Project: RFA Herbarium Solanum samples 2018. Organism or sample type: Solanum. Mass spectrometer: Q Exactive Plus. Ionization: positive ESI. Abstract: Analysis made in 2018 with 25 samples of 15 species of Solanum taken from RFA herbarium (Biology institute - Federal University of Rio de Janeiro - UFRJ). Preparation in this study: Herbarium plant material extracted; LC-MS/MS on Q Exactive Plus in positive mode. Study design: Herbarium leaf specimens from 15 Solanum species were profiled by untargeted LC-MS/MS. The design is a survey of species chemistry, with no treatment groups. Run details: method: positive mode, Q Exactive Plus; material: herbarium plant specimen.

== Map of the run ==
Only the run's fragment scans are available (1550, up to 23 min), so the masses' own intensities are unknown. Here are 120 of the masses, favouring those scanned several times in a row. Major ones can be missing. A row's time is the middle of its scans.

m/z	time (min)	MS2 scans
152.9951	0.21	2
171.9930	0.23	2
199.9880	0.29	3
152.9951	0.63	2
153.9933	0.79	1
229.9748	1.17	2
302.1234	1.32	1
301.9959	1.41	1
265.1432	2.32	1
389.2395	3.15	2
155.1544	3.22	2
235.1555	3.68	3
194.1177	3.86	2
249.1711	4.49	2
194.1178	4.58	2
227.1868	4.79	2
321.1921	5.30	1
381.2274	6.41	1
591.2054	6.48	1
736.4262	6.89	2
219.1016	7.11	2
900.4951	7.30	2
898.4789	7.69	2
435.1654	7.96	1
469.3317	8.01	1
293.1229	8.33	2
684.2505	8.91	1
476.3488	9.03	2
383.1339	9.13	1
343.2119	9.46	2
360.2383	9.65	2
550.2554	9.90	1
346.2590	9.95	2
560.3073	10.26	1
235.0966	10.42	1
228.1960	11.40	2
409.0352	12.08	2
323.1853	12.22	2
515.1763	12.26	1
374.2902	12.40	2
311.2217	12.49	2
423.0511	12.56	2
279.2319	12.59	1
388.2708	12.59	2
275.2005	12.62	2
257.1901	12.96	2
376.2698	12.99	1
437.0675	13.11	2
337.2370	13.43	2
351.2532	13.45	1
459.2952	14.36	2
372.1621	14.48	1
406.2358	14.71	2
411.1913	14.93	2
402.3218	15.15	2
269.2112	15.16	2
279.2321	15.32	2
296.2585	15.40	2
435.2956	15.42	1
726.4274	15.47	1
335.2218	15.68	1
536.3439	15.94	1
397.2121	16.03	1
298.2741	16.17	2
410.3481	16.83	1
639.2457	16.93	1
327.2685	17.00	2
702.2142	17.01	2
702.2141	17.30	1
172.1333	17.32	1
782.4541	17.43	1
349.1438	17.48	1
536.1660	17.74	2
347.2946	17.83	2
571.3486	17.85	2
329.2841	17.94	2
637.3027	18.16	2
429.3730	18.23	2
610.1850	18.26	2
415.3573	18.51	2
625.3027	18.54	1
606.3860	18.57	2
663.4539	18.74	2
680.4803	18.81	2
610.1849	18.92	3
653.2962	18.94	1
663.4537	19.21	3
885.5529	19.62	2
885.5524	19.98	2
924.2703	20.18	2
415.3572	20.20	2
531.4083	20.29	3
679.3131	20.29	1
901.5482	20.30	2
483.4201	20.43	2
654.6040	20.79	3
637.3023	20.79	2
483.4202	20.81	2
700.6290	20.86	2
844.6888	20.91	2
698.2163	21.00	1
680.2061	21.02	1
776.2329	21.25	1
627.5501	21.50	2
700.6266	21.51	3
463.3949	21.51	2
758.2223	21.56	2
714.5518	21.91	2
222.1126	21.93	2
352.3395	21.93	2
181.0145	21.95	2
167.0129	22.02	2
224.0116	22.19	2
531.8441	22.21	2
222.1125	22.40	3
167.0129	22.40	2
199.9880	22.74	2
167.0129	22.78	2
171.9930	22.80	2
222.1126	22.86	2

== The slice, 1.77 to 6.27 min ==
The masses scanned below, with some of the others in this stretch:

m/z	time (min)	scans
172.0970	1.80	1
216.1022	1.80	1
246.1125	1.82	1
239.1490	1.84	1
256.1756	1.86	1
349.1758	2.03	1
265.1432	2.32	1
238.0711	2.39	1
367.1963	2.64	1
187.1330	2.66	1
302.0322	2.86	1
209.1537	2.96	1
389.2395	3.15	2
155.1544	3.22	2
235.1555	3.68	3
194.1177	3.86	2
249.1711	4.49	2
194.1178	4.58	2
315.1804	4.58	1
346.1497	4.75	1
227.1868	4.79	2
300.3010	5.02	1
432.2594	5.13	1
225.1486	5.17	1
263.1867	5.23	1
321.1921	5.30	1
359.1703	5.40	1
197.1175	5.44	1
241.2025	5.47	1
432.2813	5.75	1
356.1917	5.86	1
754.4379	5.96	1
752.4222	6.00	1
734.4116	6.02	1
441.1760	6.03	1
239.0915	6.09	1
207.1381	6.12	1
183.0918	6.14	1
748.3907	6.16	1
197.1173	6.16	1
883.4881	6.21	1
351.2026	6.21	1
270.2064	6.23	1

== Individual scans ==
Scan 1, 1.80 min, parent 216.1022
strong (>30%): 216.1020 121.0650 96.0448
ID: Ion C13H14NO2+, likely [M+H]+ of C13H13NO2; structure open. (p = 0.90).
Peak formulas, by exact mass:
- 96.0448: C5H6NO+
- 121.0650: C8H9O+ (C5H5NO lost)
- 216.1020: C13H14NO2+ precursor

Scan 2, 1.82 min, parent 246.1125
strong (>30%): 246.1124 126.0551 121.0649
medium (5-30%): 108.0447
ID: Ion formula probably C14H16NO3+. (p = 0.83).
Peak formulas, by exact mass:
- 108.0447: C6H6NO+
- 121.0649: C8H9O+
- 126.0551: C6H8NO2+
- 246.1124: C14H16NO3+ precursor

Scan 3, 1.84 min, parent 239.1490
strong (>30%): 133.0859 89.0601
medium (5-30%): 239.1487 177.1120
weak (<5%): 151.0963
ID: Composition C10H23O6+; not identified further. (p = 1.00). Class: Organooxygen compounds.
Peak formulas, by exact mass:
- 89.0601: C4H9O2+
- 133.0859: C6H13O3+
- 151.0963: C6H15O4+ (C4H8O2 lost)
- 177.1120: C8H17O4+ (C2H6O2 lost)
- 239.1487: C10H23O6+ precursor

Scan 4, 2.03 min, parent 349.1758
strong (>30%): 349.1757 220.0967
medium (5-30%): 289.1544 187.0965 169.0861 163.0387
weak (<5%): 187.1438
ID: Ion C18H25N2O5+, likely [M+H]+ of C18H24N2O5; structure open. (p = 0.77).
Peak formulas, by exact mass:
- 163.0387: C9H7O3+
- 169.0861: C9H13O3+
- 187.0965: C9H15O4+
- 187.1438: C9H19N2O2+
- 220.0967: C12H14NO3+
- 289.1544: C16H21N2O3+ (C2H4O2 lost)
- 349.1757: C18H25N2O5+ precursor
Ranked candidates for C18H24N2O5 [M+H]+:
- O=C(O)CC1CCCN1CCCNC(=O)C=Cc1ccc(O)c(O)c1 (in silico) 0.09
- COC(=O)C1CCCN1CCCNC(=O)C=Cc1ccc(O)c(O)c1 (in silico) 0.03
- none of these 0.88

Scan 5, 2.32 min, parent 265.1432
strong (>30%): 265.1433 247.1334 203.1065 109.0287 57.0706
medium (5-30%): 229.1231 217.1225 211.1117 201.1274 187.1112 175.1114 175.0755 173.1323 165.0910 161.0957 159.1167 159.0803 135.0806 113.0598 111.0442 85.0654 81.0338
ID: Ion C15H21O4+, likely [M+H]+ of C15H20O4; structure open. (p = 0.81).
Peak formulas, by exact mass:
- 57.0706: C4H9+
- 81.0338: C5H5O+
- 85.0654: C5H9O+
- 109.0287: C6H5O2+
- 111.0442: C6H7O2+
- 113.0598: C6H9O2+
- 135.0806: C9H11O+
- 159.0803: C11H11O+
- 159.1167: C12H15+
- 161.0957: C11H13O+
- 165.0910: C10H13O2+
- 173.1323: C13H17+ (C2H4O4 lost)
- 175.0755: C11H11O2+ (C4H10O2 lost)
- 175.1114: C12H15O+ (C3H6O3 lost)
- 187.1112: C13H15O+ (C2H6O3 lost)
- 201.1274: C14H17O+ (CH2O2 + H2O lost)
- 203.1065: C13H15O2+ (C2H6O2 lost)
- 211.1117: C15H15O+ (3 H2O lost)
- 217.1225: C14H17O2+ (CH4O2 lost)
- 229.1231: C15H17O2+ (2 H2O lost)
- 247.1334: C15H19O3+ (H2O lost)
- 265.1433: C15H21O4+ precursor

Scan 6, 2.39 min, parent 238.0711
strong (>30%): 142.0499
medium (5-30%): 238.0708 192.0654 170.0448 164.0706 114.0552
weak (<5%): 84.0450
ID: [M+H]+ of C11H11NO5; best candidate, uncertain: O=C(CN1C(=O)CCC1C(=O)O)c1ccco1. (p = 0.68). Class: Carboxylic acids and derivatives.
Peak formulas, by exact mass:
- 84.0450: C4H6NO+
- 114.0552: C5H8NO2+
- 142.0499: C6H8NO3+ (C5H4O2 lost)
- 164.0706: C9H10NO2+ (C2H2O3 lost)
- 170.0448: C7H8NO4+ (C4H4O lost)
- 192.0654: C10H10NO3+ (CH2O2 lost)
- 238.0708: C11H12NO5+ precursor
Ranked candidates for C11H11NO5 [M+H]+:
- O=C(CN1C(=O)CCC1C(=O)O)c1ccco1 0.68
- none of these 0.32

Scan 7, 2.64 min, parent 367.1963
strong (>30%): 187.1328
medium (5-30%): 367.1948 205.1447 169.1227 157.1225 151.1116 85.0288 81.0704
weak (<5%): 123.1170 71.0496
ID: Ion C16H31O9+, likely [M+H]+ of C16H30O9; structure open. (p = 0.97).
Peak formulas, by exact mass:
- 71.0496: C4H7O+
- 81.0704: C6H9+
- 85.0288: C4H5O2+
- 123.1170: C9H15+
- 151.1116: C10H15O+
- 157.1225: C9H17O2+
- 169.1227: C10H17O2+
- 187.1328: C10H19O3+
- 367.1948: C16H31O9+ precursor

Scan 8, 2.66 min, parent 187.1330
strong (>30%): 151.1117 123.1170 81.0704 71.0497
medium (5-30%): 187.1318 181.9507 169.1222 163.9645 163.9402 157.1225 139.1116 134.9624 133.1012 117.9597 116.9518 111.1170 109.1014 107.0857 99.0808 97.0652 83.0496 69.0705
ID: Ion C10H19O3+, likely [M+H]+ of C10H18O3; structure open. (p = 0.78).
Peak formulas, by exact mass:
- 69.0705: C5H9+
- 71.0497: C4H7O+
- 81.0704: C6H9+
- 83.0496: C5H7O+
- 97.0652: C6H9O+ (C4H10O2 lost)
- 99.0808: C6H11O+ (C4H8O2 lost)
- 107.0857: C8H11+
- 109.1014: C8H13+ (C2H6O3 lost)
- 111.1170: C8H15+ (C2H4O3 lost)
- 123.1170: C9H15+ (CH2O2 + H2O lost)
- 133.1012: C10H13+ (3 H2O lost)
- 139.1116: C9H15O+ (CH4O2 lost)
- 151.1117: C10H15O+ (2 H2O lost)
- 157.1225: C9H17O2+ (CH2O lost)
- 169.1222: C10H17O2+ (H2O lost)
- 187.1318: C10H19O3+ precursor

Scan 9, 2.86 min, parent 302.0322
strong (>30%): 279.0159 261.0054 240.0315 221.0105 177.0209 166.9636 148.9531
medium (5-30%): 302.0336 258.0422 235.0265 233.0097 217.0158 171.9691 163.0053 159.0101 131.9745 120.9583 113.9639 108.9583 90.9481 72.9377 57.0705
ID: Reads as iron adduct ion (FeC10H16NO6+). (p = 0.88)

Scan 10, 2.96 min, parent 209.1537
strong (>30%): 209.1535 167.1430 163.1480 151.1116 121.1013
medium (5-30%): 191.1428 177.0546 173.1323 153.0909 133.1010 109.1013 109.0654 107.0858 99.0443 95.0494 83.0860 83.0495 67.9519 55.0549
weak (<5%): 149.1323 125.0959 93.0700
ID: Composition C13H21O2+; not identified further. (p = 1.00).
Peak formulas, by exact mass:
- 55.0549: C4H7+
- 83.0495: C5H7O+
- 83.0860: C6H11+
- 93.0700: C7H9+
- 95.0494: C6H7O+
- 99.0443: C5H7O2+
- 107.0858: C8H11+
- 109.0654: C7H9O+
- 109.1013: C8H13+
- 121.1013: C9H13+ (C4H8O2 lost)
- 125.0959: C8H13O+ (C5H8O lost)
- 133.1010: C10H13+ (C3H8O2 lost)
- 149.1323: C11H17+ (C2H4O2 lost)
- 151.1116: C10H15O+ (C3H6O lost)
- 153.0909: C9H13O2+ (C4H8 lost)
- 163.1480: C12H19+ (CH2O2 lost)
- 167.1430: C11H19O+ (C2H2O lost)
- 173.1323: C13H17+ (2 H2O lost)
- 191.1428: C13H19O+ (H2O lost)
- 209.1535: C13H21O2+ precursor

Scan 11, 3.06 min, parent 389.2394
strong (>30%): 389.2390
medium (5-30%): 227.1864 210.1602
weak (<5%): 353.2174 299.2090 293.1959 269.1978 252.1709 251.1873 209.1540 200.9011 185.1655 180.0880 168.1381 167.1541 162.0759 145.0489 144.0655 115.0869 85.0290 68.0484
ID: Tentative formulas, best first: C17H33N4O6+ 0.31. Losses from the precursor: 2 H2O to 353.2174, C6H10O5 to 227.1864. By mass alone: 168.1381 C10H18NO+, 167.1541 C10H19N2+, 162.0759 C6H12NO4+, 144.0655 C6H10NO3+, 115.0869 C5H11N2O+.

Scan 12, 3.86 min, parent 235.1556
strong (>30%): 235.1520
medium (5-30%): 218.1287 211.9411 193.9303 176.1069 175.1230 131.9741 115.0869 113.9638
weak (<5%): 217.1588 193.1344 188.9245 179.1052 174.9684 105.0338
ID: Losses from the precursor: NH3 to 218.1287. By mass alone: 115.0869 C5H11N2O+.

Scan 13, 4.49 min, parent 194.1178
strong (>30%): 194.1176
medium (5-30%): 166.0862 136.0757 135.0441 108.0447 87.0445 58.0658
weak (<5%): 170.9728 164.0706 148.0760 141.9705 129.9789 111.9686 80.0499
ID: Composition C11H16NO2+; not identified further. (p = 0.95).
Peak formulas, by exact mass:
- 58.0658: C3H8N+
- 80.0499: C5H6N+
- 87.0445: C4H7O2+
- 108.0447: C6H6NO+ (C5H10O lost)
- 135.0441: C8H7O2+ (C3H9N lost)
- 136.0757: C8H10NO+ (C3H6O lost)
- 148.0760: C9H10NO+ (C2H6O lost)
- 164.0706: C9H10NO2+ (C2H6 lost)
- 166.0862: C9H12NO2+ (C2H4 lost)
- 194.1176: C11H16NO2+ precursor

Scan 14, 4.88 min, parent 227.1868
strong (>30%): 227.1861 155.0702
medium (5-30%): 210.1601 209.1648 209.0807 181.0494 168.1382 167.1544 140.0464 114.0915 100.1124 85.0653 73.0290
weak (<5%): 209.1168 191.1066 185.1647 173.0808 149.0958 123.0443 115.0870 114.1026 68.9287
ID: Losses from the precursor: NH3 to 210.1601. By mass alone: 168.1382 C10H18NO+, 167.1544 C10H19N2+, 115.0870 C5H11N2O+, 114.1026 C5H12N3+, 114.0915 C6H12NO+, 100.1124 C6H14N+.

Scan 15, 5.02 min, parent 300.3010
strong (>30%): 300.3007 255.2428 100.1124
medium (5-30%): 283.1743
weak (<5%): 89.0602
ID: Tentative formulas, best first: C17H38N3O+ 0.72. If right, neutral C17H37N3O, [M+H]+. Under C17H38N3O+: peaks explained: 255.2428 C15H31N2O+, 100.1124 C6H14N+. Losses from the precursor: C2H7N to 255.2428.

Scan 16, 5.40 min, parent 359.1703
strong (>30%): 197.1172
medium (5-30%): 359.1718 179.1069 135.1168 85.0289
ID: Tentatively CC1(C)CC(OC2OC(CO)C(O)C(O)C2O)CC2(C)OC(=O)C=C12 or a related isomer (C17H26O8, [M+H]+). (p = 0.62). Class: Organooxygen compounds.
Peak formulas, by exact mass:
- 85.0289: C4H5O2+
- 135.1168: C10H15+
- 179.1069: C11H15O2+
- 197.1172: C11H17O3+
- 359.1718: C17H27O8+ precursor

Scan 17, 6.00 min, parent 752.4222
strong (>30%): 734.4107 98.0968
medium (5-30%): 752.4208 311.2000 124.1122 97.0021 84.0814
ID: Ion formula probably C39H62NO13+. (p = 0.63). Class: Steroids and steroid derivatives.
Peak formulas, by exact mass:
- 84.0814: C5H10N+
- 98.0968: C6H12N+
- 124.1122: C8H14N+
- 311.2000: C21H27O2+
- 734.4107: C39H60NO12+ (H2O lost)
- 752.4208: C39H62NO13+ precursor

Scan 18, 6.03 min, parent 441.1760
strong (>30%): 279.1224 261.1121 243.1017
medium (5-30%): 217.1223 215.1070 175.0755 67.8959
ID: Composition C21H29O10+; not identified further. (p = 0.99).
Peak formulas, by exact mass:
- 175.0755: C11H11O2+
- 215.1070: C14H15O2+
- 217.1223: C14H17O2+
- 243.1017: C15H15O3+
- 261.1121: C15H17O4+
- 279.1224: C15H19O5+

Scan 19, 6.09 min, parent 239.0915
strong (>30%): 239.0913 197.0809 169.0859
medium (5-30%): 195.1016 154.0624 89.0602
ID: Composition C12H15O5+; not identified further. (p = 0.99).
Peak formulas, by exact mass:
- 89.0602: C4H9O2+
- 169.0859: C9H13O3+ (C3H2O2 lost)
- 195.1016: C11H15O3+ (CO2 lost)
- 197.0809: C10H13O4+ (C2H2O lost)
- 239.0913: C12H15O5+ precursor

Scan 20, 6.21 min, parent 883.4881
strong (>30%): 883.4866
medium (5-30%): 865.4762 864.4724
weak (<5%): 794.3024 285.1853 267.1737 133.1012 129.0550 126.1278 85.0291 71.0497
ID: Losses from the precursor: H2O to 865.4762. By mass alone: 133.1012 C10H13+, 129.0550 C6H9O3+, 126.1278 C8H16N+, 71.0497 C4H7O+.

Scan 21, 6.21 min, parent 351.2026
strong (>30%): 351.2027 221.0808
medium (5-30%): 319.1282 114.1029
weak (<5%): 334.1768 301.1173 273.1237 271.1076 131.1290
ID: Ion C17H27N4O4+, likely [M+H]+ of C17H26N4O4; structure open. (p = 0.97). Class: Cinnamic acids and derivatives.
Peak formulas, by exact mass:
- 114.1029: C5H12N3+
- 131.1290: C5H15N4+
- 221.0808: C12H13O4+
- 273.1237: C15H17N2O3+
- 334.1768: C17H24N3O4+ (NH3 lost)
- 351.2027: C17H27N4O4+ precursor
Ranked candidates for C17H26N4O4 [M+H]+:
- COc1cc(C=CC(=O)NCCCCN=C(N)N)cc(OC)c1OC (in silico) 0.19
- none of these 0.81

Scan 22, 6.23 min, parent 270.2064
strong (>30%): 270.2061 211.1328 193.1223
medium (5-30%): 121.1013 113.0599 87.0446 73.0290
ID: Ion C15H28NO3+, likely [M]+ of C15H28NO3; structure open. (p = 0.85).
Peak formulas, by exact mass:
- 73.0290: C3H5O2+
- 87.0446: C4H7O2+
- 113.0599: C6H9O2+
- 121.1013: C9H13+
- 193.1223: C12H17O2+
- 211.1328: C12H19O3+ (C3H9N lost)
- 270.2061: C15H28NO3+ precursor

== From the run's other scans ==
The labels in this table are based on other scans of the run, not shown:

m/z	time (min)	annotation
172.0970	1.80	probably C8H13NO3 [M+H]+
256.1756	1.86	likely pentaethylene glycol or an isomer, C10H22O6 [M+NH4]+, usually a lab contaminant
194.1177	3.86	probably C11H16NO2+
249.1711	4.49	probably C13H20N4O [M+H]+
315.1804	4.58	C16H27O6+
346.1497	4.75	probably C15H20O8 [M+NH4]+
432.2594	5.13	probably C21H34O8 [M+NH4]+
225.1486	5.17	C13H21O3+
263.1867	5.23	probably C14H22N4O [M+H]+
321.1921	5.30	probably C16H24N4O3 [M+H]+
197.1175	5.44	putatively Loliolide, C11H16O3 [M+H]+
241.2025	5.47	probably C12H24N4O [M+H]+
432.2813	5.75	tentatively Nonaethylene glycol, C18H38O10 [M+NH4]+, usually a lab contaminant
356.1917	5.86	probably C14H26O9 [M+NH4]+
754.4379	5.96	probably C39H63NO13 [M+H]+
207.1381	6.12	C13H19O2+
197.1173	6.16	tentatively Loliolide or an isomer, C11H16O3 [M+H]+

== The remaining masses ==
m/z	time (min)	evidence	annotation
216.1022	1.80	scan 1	probably C13H13NO2 [M+H]+
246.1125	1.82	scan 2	tentatively C14H16NO3+
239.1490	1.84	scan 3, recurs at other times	C10H23O6+ (perhaps background, or a peak's tail)
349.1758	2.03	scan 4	probably C18H24N2O5 [M+H]+
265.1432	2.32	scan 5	probably C15H20O4 [M+H]+
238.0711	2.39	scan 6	tentatively O=C(CN1C(=O)CCC1C(=O)O)c1ccco1, C11H11NO5 [M+H]+
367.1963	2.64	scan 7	probably C16H30O9 [M+H]+
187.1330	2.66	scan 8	probably C10H18O3 [M+H]+
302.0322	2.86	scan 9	probably an iron adduct ion
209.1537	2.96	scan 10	C13H21O2+
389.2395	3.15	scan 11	unknown
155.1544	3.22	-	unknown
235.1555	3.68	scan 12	unknown
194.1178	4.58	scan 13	C11H16NO2+
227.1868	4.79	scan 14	unknown
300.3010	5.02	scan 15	unknown
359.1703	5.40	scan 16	tentatively CC1(C)CC(OC2OC(CO)C(O)C(O)C2O)CC2(C)OC(=O)C=C12 or an isomer, C17H26O8 [M+H]+
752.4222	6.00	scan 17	tentatively C39H62NO13+
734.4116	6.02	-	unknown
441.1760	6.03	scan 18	C21H29O10+
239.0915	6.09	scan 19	C12H15O5+
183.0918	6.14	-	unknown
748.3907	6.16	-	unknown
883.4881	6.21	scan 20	unknown
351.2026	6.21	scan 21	probably C17H26N4O4 [M+H]+
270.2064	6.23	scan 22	probably C15H28NO3 [M]+